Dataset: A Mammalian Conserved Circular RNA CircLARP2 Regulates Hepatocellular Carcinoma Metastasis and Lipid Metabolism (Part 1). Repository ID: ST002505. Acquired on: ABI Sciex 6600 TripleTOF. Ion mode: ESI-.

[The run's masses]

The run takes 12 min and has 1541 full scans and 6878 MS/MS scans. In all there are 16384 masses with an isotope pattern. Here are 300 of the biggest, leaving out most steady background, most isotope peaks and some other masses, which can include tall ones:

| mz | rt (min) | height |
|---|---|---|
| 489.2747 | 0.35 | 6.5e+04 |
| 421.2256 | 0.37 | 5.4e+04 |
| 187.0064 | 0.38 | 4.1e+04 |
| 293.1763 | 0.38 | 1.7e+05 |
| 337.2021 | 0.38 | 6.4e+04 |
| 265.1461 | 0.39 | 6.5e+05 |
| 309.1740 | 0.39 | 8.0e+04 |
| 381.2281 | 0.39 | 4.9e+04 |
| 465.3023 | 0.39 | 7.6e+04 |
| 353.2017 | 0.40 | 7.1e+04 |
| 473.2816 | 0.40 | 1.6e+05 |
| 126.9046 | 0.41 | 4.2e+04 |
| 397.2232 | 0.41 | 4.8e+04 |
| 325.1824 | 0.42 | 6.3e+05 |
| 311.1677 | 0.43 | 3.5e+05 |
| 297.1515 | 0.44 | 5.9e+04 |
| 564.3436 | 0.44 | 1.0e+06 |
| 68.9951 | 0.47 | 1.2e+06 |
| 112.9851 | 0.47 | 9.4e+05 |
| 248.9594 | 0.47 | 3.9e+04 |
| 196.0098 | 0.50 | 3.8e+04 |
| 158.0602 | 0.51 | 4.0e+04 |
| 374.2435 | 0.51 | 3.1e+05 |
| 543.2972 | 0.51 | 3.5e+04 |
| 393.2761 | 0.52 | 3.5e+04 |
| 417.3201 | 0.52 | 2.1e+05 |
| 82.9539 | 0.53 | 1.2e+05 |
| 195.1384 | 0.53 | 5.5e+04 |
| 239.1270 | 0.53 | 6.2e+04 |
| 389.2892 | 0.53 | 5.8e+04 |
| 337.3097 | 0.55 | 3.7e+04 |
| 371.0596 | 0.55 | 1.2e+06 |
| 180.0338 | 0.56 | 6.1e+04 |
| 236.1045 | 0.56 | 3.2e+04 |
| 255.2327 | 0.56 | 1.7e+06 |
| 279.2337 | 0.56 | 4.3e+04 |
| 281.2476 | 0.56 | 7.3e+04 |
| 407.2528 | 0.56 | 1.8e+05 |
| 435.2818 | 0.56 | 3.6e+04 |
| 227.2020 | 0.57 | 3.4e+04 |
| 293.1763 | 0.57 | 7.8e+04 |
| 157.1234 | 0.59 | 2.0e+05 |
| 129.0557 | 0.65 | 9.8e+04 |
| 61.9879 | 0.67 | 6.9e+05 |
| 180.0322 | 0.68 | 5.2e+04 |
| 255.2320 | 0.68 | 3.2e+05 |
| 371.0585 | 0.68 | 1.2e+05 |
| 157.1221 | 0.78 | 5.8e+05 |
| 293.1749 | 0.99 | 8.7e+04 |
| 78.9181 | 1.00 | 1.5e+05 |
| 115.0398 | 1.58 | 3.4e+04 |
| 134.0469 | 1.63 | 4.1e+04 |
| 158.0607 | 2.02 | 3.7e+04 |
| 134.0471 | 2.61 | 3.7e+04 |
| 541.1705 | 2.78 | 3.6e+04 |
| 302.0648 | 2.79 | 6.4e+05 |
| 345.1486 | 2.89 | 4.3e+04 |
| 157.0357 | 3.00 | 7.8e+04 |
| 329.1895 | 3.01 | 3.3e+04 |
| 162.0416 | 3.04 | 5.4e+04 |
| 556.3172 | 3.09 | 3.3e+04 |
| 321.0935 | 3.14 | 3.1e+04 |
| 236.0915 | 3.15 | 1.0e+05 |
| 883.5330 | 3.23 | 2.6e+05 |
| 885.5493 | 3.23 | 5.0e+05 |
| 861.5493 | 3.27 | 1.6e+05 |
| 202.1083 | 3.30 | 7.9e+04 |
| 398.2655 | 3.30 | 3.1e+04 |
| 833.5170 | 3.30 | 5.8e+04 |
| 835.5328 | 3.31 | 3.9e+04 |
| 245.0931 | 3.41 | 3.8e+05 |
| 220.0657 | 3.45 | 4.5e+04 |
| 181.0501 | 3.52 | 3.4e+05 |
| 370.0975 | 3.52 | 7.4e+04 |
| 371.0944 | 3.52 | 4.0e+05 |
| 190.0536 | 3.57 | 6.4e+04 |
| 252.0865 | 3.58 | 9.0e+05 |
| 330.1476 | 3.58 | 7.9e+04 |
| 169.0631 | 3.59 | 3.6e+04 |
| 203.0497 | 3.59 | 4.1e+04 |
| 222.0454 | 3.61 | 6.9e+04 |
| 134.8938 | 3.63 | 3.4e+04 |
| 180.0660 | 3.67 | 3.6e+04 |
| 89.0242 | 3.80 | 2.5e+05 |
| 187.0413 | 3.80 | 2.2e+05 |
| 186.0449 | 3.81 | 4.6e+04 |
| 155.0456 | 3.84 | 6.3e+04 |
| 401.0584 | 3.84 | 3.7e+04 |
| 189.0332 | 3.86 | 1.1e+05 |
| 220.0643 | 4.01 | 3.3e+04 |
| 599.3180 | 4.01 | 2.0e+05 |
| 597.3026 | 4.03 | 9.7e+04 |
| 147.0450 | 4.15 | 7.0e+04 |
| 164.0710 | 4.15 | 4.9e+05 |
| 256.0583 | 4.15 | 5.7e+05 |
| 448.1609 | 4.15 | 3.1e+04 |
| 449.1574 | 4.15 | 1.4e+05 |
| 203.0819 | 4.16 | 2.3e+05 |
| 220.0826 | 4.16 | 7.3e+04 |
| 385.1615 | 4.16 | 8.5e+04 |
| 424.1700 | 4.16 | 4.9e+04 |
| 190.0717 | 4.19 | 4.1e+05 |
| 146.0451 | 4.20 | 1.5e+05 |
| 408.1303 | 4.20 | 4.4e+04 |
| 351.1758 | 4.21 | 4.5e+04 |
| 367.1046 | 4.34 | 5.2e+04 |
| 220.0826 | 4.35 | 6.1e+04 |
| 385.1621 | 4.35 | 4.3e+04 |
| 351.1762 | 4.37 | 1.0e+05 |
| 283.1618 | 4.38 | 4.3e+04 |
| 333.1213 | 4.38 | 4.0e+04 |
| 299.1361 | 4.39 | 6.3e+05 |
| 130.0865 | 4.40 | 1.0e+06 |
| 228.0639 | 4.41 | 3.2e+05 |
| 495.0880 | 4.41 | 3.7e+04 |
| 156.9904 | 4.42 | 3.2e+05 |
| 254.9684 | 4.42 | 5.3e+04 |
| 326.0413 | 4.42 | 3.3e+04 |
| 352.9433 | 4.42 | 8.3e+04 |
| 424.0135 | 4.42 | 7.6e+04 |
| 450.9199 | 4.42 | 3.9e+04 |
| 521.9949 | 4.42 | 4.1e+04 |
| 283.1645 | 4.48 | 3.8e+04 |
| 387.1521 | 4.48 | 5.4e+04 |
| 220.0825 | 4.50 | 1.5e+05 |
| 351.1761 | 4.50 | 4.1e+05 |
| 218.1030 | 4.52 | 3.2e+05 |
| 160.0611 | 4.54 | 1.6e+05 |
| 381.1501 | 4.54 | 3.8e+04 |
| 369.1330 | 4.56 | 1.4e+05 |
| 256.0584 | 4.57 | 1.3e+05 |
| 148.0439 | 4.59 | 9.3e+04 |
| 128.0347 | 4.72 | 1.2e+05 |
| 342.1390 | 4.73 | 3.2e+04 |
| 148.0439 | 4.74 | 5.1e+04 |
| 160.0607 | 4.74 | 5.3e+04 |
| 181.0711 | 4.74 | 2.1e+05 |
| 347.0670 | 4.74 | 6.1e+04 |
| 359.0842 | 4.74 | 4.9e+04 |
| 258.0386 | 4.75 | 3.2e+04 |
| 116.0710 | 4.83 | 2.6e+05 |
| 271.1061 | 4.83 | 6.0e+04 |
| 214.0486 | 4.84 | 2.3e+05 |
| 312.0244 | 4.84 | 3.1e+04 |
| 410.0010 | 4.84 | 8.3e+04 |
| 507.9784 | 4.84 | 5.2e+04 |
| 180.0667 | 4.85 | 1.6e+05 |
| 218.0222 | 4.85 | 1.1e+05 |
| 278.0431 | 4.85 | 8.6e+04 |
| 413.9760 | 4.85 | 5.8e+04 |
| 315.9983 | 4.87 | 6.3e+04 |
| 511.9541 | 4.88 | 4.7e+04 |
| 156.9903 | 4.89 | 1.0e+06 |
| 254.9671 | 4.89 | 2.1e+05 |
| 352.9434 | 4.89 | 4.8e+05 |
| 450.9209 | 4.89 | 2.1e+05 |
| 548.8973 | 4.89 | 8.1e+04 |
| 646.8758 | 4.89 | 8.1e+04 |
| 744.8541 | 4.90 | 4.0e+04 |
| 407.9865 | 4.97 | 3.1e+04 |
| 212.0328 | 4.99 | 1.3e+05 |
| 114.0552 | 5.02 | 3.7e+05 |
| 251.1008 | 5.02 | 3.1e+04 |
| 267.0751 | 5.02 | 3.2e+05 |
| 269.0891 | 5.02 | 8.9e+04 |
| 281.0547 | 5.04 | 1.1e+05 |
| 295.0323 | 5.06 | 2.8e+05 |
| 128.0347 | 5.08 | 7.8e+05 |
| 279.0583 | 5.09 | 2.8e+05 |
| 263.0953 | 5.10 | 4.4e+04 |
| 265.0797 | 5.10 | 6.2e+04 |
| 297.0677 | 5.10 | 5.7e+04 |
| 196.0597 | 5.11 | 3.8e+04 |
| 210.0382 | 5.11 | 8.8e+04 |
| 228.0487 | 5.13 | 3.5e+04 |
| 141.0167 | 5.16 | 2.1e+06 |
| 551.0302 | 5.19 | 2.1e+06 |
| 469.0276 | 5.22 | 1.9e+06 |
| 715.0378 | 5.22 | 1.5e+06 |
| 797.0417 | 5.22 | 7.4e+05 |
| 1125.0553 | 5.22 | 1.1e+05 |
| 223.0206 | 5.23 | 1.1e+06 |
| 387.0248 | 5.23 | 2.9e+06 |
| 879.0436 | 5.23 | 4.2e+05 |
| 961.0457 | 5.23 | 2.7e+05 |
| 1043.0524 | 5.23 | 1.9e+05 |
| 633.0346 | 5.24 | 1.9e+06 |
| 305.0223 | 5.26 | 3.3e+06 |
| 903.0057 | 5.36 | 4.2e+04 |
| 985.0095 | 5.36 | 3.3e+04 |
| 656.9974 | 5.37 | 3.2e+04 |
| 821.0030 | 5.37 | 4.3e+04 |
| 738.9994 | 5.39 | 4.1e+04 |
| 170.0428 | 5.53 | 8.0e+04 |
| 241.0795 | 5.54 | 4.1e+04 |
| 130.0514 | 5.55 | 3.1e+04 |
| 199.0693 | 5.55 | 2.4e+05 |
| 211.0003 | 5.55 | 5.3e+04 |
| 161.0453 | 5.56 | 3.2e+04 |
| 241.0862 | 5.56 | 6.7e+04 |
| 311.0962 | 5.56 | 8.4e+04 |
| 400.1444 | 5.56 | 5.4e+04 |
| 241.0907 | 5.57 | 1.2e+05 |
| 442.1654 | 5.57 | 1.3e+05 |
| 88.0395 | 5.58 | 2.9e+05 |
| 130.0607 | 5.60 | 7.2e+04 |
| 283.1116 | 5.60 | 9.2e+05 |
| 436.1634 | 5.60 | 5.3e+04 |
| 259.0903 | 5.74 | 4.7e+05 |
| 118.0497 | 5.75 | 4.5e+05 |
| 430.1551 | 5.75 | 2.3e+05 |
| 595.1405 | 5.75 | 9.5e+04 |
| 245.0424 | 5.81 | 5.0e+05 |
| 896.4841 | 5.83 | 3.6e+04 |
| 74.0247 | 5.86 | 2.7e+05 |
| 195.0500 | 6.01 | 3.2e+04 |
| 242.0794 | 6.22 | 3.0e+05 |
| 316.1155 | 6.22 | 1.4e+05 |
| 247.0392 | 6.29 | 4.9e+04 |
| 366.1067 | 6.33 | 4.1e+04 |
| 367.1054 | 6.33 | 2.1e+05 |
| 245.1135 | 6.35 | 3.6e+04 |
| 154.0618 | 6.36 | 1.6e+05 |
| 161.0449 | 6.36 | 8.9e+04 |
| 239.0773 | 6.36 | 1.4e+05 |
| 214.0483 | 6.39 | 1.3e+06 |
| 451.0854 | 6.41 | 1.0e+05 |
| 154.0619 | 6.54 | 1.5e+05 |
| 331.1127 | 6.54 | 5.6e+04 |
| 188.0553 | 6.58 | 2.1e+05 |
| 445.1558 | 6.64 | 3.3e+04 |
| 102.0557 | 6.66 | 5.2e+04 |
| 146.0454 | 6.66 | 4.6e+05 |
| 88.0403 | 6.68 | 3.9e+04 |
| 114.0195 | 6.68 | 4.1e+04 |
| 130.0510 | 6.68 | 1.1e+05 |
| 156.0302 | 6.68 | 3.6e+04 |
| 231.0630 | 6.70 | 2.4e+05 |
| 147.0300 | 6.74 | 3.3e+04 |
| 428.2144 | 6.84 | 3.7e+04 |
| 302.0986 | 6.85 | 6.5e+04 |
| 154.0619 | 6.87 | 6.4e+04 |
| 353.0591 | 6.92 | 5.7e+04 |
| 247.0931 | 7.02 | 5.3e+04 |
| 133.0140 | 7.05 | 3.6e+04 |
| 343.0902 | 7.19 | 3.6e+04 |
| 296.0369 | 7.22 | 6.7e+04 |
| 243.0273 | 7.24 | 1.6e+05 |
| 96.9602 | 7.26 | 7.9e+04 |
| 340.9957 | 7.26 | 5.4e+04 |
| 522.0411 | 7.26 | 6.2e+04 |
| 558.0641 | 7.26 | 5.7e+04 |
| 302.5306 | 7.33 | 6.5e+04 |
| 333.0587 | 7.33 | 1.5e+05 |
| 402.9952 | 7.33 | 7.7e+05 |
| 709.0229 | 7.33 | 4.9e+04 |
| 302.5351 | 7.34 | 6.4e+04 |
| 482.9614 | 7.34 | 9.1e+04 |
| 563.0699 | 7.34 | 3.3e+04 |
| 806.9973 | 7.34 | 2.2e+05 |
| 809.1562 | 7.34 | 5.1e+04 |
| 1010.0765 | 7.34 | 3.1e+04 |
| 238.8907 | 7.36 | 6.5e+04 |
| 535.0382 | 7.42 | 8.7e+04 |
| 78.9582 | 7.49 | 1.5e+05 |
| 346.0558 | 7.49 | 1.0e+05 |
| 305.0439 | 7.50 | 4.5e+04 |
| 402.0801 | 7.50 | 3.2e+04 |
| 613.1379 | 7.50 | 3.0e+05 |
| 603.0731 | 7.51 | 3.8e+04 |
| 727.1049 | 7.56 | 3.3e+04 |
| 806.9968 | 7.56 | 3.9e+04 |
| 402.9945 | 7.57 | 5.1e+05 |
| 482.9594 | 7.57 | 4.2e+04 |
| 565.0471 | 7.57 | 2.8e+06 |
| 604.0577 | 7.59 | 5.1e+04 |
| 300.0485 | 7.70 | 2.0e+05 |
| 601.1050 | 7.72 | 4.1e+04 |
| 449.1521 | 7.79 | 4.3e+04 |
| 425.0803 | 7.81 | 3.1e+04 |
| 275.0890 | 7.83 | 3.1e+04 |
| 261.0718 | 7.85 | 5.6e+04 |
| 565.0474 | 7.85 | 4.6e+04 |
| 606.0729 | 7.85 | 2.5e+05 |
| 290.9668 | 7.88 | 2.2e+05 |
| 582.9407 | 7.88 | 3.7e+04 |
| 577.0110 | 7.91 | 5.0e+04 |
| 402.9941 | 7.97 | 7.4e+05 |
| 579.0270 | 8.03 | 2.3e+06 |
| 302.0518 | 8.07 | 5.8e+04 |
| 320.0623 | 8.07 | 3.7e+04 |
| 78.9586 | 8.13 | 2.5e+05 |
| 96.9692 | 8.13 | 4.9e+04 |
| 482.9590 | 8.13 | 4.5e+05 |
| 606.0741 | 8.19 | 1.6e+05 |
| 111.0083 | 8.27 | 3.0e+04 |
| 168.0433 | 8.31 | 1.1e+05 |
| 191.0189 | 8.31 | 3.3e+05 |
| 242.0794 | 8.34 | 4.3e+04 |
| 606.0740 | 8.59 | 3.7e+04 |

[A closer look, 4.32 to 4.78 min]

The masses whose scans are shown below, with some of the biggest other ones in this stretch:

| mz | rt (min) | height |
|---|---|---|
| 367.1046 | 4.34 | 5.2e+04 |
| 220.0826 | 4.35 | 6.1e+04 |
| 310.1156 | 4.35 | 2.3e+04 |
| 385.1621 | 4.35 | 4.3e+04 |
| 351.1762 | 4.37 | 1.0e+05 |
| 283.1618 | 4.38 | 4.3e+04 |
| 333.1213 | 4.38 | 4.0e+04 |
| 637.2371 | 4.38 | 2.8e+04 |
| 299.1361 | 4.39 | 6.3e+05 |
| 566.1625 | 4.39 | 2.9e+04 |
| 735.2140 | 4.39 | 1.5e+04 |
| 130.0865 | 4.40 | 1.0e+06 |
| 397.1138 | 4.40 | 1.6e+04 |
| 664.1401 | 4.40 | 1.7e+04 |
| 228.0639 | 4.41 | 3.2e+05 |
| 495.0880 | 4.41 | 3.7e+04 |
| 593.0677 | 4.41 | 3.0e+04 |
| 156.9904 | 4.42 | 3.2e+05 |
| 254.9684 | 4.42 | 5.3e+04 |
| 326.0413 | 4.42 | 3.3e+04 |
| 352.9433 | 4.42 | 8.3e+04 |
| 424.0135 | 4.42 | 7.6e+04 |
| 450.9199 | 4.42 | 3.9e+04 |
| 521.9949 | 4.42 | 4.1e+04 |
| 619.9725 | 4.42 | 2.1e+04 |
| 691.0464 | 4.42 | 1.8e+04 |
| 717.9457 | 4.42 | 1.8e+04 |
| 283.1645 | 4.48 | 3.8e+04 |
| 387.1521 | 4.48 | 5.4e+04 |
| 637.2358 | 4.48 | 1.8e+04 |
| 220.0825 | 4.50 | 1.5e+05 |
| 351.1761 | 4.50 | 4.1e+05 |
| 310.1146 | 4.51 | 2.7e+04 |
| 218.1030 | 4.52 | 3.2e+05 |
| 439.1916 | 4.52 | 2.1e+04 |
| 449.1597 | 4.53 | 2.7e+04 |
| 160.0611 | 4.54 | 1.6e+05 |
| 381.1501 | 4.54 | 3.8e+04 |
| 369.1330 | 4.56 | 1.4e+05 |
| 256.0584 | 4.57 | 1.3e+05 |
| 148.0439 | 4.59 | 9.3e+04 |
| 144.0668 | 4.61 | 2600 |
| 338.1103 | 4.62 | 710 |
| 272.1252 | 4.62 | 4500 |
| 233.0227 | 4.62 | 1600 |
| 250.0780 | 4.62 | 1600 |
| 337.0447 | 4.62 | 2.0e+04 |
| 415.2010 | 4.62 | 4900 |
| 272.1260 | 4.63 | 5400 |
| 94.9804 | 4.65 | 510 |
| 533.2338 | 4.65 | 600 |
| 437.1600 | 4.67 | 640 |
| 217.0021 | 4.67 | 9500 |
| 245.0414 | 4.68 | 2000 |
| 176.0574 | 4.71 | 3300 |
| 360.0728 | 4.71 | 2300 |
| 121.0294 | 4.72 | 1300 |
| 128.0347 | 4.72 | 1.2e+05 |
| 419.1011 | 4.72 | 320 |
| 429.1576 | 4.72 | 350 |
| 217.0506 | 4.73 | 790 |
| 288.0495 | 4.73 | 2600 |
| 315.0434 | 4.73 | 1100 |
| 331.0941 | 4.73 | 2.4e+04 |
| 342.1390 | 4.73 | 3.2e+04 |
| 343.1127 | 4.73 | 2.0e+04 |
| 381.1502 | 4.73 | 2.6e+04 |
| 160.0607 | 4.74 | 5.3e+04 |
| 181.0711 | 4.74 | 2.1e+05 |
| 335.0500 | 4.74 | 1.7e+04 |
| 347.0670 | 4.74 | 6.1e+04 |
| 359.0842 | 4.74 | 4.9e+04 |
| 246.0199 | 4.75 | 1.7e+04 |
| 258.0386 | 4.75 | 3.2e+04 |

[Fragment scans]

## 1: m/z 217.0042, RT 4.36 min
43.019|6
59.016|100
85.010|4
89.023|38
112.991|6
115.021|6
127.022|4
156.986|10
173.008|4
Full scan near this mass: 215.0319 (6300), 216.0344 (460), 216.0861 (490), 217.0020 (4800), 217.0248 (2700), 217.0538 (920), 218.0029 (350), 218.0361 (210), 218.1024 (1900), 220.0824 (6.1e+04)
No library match. Formula: undetermined. Small ions: 43.019 C2H3O-.

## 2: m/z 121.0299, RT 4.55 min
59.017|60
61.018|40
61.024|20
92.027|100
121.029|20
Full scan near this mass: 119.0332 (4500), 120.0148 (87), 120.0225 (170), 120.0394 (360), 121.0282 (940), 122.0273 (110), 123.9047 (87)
[M-H]- of C7H6O2; a weak lead is 4-hydroxybenzaldehyde, O=Cc1ccc(O)cc1 or something close to it.

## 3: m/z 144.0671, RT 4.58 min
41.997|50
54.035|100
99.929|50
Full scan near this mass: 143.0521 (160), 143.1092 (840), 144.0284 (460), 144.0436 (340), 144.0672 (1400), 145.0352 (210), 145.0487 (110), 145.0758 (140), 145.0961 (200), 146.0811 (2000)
Ion formula C6H10NO3-; adduct and structure open.
Peak formulas, by exact mass:
  54.035 C3H4N- (C3H6O3 lost)

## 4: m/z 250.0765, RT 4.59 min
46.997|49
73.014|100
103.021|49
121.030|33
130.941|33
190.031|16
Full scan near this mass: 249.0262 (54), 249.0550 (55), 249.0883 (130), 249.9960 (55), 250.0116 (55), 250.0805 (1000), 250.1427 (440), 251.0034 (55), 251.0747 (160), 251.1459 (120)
Precursor ion composition C10H12N5OS-; no structure assigned.
Peak formulas, by exact mass:
  46.997 CH3S-
  103.021 C4H7OS-

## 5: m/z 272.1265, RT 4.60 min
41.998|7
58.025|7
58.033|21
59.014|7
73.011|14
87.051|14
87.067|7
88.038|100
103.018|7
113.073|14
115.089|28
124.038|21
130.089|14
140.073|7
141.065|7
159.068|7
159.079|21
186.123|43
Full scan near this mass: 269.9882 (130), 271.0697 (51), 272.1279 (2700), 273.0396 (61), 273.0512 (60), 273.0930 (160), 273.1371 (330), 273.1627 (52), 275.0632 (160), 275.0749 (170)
Tentative composition C11H18N3O5-. A better scan would help confirm this.

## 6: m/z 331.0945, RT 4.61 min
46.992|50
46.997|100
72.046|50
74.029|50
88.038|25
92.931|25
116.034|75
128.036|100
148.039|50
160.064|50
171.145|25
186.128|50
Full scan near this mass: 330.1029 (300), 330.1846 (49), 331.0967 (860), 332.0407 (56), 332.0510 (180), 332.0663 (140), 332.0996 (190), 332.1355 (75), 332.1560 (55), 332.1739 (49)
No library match. Formula: undetermined. Small ions: 116.034 C4H6NO3-, 72.046 C3H6NO-.

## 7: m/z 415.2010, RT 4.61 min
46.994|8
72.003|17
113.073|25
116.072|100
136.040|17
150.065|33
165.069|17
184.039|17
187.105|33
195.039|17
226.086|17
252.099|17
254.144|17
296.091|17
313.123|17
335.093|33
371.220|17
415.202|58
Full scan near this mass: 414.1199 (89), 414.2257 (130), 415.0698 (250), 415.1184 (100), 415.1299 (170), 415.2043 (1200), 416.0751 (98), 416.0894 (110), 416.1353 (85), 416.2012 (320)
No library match. Formula: undetermined. Small ions: 116.072 C5H10NO2-, 113.073 C5H9N2O-.

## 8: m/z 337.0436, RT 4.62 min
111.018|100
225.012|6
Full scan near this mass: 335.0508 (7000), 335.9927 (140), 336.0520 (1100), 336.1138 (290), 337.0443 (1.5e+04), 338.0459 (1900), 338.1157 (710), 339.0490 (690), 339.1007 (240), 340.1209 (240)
Ion formula C10H14N2O9P-; adduct and structure open.
Candidates for C10H15N2O9P [M-H]-, with the chance of each:
  12% COC1C(O)C(COP(=O)(O)O)OC1n1ccc(=O)[nH]c1=O
  88% none of these

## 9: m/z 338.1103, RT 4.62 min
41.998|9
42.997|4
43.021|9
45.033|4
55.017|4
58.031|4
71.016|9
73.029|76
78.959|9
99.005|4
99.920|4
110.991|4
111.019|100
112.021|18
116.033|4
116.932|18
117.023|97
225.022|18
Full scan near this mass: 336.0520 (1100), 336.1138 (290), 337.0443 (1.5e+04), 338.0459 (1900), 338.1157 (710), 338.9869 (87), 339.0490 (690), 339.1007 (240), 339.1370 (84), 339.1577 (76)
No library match. Formula: undetermined. Small ions: 111.019 C4H3N2O2-, 73.029 C3H5O2-.

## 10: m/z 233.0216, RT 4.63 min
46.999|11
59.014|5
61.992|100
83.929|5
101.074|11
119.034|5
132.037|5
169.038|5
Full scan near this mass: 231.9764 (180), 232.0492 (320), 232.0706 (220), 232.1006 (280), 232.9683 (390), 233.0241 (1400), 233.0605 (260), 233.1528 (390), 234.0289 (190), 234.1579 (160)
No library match. Candidate ion formulas, none certain: C8H10O6P- 0.82. If right, neutral C8H11O6P, [M-H]-. Small ions: 59.014 C2H3O2-.

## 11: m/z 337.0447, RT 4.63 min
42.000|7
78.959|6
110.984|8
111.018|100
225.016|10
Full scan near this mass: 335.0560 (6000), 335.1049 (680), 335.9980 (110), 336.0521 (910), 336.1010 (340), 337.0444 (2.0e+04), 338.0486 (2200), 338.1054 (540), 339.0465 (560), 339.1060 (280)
Ion formula C10H14N2O9P-; adduct and structure open.
Peak formulas, by exact mass:
  42.000 CNO-
  78.959 O3P-
  110.984 CH4O4P-
Candidates for C10H15N2O9P [M-H]-, with the chance of each:
  12% COC1C(O)C(COP(=O)(O)O)OC1n1ccc(=O)[nH]c1=O
  88% none of these

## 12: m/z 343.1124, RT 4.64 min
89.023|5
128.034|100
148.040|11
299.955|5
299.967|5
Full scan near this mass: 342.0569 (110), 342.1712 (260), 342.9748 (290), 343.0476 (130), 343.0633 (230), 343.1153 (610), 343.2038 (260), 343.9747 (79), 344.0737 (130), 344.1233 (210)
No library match. Candidate ion formulas, none certain: C18H19N2O3S- 0.34. Small ions: 89.023 C3H5O3-. The spectrum may be mixed.

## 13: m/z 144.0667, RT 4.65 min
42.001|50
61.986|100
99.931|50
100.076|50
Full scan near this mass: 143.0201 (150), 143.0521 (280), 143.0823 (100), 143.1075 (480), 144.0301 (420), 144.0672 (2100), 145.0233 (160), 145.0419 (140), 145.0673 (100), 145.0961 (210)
Tentative composition C6H10NO3-. Much of the strong signal is not assigned to this ion.

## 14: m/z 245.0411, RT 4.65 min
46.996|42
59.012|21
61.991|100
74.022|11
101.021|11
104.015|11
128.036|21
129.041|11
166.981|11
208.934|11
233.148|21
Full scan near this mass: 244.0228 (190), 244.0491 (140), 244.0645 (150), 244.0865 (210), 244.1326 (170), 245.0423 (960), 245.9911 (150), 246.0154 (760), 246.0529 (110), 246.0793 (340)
Tentative composition C6H14O8P-. Another ion of the same compound would help confirm this. Much of the strong signal is not assigned to this ion.

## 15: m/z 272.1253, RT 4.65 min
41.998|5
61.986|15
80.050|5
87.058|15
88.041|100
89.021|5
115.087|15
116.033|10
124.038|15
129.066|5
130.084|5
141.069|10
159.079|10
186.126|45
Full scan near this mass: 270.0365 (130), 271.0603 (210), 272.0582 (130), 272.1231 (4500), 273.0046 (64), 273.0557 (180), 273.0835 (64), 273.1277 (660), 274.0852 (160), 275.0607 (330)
Ion formula C11H18N3O5-; adduct and structure open.
Peak formulas, by exact mass:
  41.998 CNO-
  80.050 C5H6N-
  87.058 C3H7N2O-
  88.041 C3H6NO2-
  115.087 C5H11N2O-
  129.066 C5H9N2O2-
  159.079 C6H11N2O3-

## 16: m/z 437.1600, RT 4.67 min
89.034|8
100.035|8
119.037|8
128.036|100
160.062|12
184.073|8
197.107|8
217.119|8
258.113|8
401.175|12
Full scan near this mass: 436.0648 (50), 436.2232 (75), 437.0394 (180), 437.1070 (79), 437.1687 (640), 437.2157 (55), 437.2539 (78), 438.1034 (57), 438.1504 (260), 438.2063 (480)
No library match. Candidate ion formulas, none certain: C17H29N2O9S- 0.13.

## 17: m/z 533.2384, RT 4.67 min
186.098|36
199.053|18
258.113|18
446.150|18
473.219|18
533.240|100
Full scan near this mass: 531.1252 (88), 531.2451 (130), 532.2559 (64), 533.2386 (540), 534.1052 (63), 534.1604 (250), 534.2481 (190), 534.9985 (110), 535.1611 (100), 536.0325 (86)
Formula only (level 4): ion C32H32F3N2O2-; adduct uncertain.
Peak formulas, by exact mass:
  199.053 C11H7N2O2-
  258.113 C13H15F3NO-
  473.219 C30H28F3N2- (C2H4O2 lost)
  533.240 precursor

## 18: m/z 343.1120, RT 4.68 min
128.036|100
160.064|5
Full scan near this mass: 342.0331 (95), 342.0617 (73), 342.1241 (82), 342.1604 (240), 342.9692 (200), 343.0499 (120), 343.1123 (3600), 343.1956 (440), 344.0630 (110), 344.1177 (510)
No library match. Candidate ion formulas, none certain: C18H19N2O3S- 0.55. If right, neutral C18H20N2O3S, [M-H]-.

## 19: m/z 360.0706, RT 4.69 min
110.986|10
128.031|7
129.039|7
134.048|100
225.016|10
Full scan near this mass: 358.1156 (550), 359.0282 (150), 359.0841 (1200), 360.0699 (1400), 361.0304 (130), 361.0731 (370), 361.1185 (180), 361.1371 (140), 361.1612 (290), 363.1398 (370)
Ion formula C11H15N5O7P-; adduct and structure open.

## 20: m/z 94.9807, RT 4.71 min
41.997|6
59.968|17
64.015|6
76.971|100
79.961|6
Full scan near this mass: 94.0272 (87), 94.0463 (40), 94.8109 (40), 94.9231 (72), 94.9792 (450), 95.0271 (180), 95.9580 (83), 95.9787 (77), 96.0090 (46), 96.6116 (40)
Tentative composition CH3O3S-. The spectrum may be mixed.
Peak formulas, by exact mass:
  76.971 CHO2S- (H2O lost)
Candidates for CH4O3S [M-H]-, with the chance of each:
  5% Methanesulfonic acid, CS(=O)(=O)O
  5% C=S(=O)(O)O
  90% none of these

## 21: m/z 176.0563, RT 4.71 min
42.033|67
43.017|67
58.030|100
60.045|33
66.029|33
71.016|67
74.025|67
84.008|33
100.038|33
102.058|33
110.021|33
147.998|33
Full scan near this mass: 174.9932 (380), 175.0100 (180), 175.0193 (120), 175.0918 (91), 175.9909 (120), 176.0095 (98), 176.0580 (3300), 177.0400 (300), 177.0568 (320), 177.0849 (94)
Tentative composition C6H10NO5-. A better scan would help confirm this.
Peak formulas, by exact mass:
  42.033 C2H4N-
  58.030 C2H4NO-
  60.045 C2H6NO-
  74.025 C2H4NO2-
  84.008 C3H2NO2- (C3H8O3 lost)
Candidates for C6H11NO5 [M-H]-, with the chance of each:
  14% N-(2-hydroxyethyl)iminodiacetic acid, O=C(O)CN(CCO)CC(=O)O
  8% 3-hydroxy-2-(3-hydroxypropanoylamino)propanoic acid, O=C(CCO)NC(CO)C(=O)O
  3% O=C(O)CNC(=O)COCCO (in silico)
  75% none of these

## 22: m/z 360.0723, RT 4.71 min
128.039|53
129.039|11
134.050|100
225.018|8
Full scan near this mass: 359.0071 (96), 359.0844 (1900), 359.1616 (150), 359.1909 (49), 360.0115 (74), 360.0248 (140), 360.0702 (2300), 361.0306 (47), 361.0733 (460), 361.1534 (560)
[M-H]- of C11H16N5O7P; best candidate, uncertain: COP(=O)(O)OCC1OC(n2cnc3c(N)ncnc32)C(O)C1O. A better scan would help confirm this.
Candidates for C11H16N5O7P [M-H]-, with the chance of each:
  68% COP(=O)(O)OCC1OC(n2cnc3c(N)ncnc32)C(O)C1O
  3% COP(=O)(O)OC1C(CO)OC(n2cnc3c(N)ncnc32)C1O
  29% none of these

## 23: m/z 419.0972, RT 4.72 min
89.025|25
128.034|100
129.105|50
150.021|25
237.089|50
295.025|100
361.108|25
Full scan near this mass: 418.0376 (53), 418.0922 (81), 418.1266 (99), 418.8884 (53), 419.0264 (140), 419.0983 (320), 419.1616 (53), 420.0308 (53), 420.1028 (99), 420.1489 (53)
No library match. Formula: undetermined. Small ions: 129.105 C6H13N2O-, 89.025 C3H5O3-. Possible markers: 89.025 (lactate). The spectrum may be mixed.

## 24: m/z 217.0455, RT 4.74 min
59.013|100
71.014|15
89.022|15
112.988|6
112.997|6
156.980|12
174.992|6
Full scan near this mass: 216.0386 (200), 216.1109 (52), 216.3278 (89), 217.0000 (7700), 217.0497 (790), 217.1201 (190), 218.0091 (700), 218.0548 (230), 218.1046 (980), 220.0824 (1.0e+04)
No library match. Formula: undetermined. Small ions: 71.014 C3H3O2-, 59.013 C2H3O2-.

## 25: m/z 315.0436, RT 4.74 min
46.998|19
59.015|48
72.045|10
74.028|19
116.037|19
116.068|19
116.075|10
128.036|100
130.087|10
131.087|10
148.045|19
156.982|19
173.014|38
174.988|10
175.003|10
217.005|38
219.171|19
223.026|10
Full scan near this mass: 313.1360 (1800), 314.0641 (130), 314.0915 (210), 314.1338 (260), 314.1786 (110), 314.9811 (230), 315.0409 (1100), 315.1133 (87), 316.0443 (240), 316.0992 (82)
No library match. Formula: undetermined. Small ions: 72.045 C3H6NO-, 59.015 C2H3O2-.

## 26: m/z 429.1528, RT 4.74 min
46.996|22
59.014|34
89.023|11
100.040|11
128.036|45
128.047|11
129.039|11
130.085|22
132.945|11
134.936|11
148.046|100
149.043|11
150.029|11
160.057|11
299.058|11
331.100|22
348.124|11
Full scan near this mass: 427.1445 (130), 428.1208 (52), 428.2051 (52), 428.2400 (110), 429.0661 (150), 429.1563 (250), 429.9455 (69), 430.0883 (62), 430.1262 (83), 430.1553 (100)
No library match. Formula: undetermined. Small ions: 89.023 C3H5O3-, 59.014 C2H3O2-. The spectrum may be mixed.

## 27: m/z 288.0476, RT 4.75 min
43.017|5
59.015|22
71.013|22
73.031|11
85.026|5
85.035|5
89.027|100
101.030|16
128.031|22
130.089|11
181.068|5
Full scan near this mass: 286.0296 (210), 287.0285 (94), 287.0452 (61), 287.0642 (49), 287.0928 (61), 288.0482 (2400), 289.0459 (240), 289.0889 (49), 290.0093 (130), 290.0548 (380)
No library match. Formula: undetermined. Small ions: 130.089 C6H12NO2-, 71.013 C3H3O2-, 59.015 C2H3O2-.

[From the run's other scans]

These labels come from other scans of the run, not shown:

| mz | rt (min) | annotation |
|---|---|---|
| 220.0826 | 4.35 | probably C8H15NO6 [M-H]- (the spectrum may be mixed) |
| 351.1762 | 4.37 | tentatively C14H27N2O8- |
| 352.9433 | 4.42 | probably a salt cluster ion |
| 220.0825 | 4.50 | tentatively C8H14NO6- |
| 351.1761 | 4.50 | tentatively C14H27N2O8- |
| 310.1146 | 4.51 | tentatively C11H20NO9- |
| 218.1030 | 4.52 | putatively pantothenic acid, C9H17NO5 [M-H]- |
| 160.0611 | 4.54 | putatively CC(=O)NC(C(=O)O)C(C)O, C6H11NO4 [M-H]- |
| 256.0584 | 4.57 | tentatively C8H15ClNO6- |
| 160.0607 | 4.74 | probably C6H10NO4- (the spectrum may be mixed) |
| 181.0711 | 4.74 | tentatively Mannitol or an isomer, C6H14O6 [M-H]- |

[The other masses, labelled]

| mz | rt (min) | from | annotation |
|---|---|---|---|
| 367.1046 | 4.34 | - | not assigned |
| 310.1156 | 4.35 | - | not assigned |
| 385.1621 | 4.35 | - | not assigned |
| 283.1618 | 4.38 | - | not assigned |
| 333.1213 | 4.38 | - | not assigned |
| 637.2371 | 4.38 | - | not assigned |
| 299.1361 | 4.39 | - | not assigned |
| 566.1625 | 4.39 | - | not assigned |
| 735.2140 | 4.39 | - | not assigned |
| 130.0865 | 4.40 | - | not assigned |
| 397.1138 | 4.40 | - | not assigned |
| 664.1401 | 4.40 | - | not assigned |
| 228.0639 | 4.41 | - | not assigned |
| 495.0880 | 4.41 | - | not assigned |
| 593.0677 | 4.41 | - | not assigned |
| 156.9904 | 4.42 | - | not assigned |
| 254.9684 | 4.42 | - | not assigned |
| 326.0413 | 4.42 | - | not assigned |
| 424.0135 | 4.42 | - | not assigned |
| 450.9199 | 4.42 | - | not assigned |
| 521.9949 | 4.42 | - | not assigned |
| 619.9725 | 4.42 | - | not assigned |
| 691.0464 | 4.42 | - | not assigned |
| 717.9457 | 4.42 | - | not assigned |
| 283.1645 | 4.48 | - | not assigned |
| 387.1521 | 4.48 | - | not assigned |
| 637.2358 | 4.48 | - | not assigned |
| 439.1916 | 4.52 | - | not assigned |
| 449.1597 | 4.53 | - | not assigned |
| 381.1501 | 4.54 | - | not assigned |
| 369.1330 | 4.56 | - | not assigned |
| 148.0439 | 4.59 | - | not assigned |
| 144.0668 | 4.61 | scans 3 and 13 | C6H10NO3- |
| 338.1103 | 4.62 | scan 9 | not assigned |
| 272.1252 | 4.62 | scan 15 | C11H18N3O5- |
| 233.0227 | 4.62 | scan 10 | not assigned |
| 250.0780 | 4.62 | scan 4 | C10H12N5OS- |
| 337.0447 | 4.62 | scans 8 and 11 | C10H14N2O9P- |
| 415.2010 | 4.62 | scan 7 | not assigned |
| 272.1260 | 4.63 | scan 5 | tentatively C11H18N3O5- |
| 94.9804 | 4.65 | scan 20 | tentatively CH3O3S- (the spectrum may be mixed) |
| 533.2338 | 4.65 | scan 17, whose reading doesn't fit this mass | not assigned |
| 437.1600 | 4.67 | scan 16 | not assigned |
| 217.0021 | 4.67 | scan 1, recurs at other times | not assigned (perhaps background, or a peak's tail) |
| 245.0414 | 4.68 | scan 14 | tentatively C6H14O8P- (the spectrum may be mixed) |
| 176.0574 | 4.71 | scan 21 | tentatively C6H10NO5- |
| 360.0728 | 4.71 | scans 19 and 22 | tentatively COP(=O)(O)OCC1OC(n2cnc3c(N)ncnc32)C(O)C1O, C11H16N5O7P [M-H]- |
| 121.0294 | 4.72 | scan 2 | tentatively 4-hydroxybenzaldehyde or an isomer, C7H6O2 [M-H]- |
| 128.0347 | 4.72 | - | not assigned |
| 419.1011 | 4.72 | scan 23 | not assigned |
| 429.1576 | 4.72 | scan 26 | not assigned |
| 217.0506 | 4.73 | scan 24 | not assigned |
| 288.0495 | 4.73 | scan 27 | not assigned |
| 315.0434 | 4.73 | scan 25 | not assigned |
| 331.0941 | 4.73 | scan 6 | not assigned |
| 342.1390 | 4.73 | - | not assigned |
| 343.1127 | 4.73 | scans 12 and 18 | not assigned |
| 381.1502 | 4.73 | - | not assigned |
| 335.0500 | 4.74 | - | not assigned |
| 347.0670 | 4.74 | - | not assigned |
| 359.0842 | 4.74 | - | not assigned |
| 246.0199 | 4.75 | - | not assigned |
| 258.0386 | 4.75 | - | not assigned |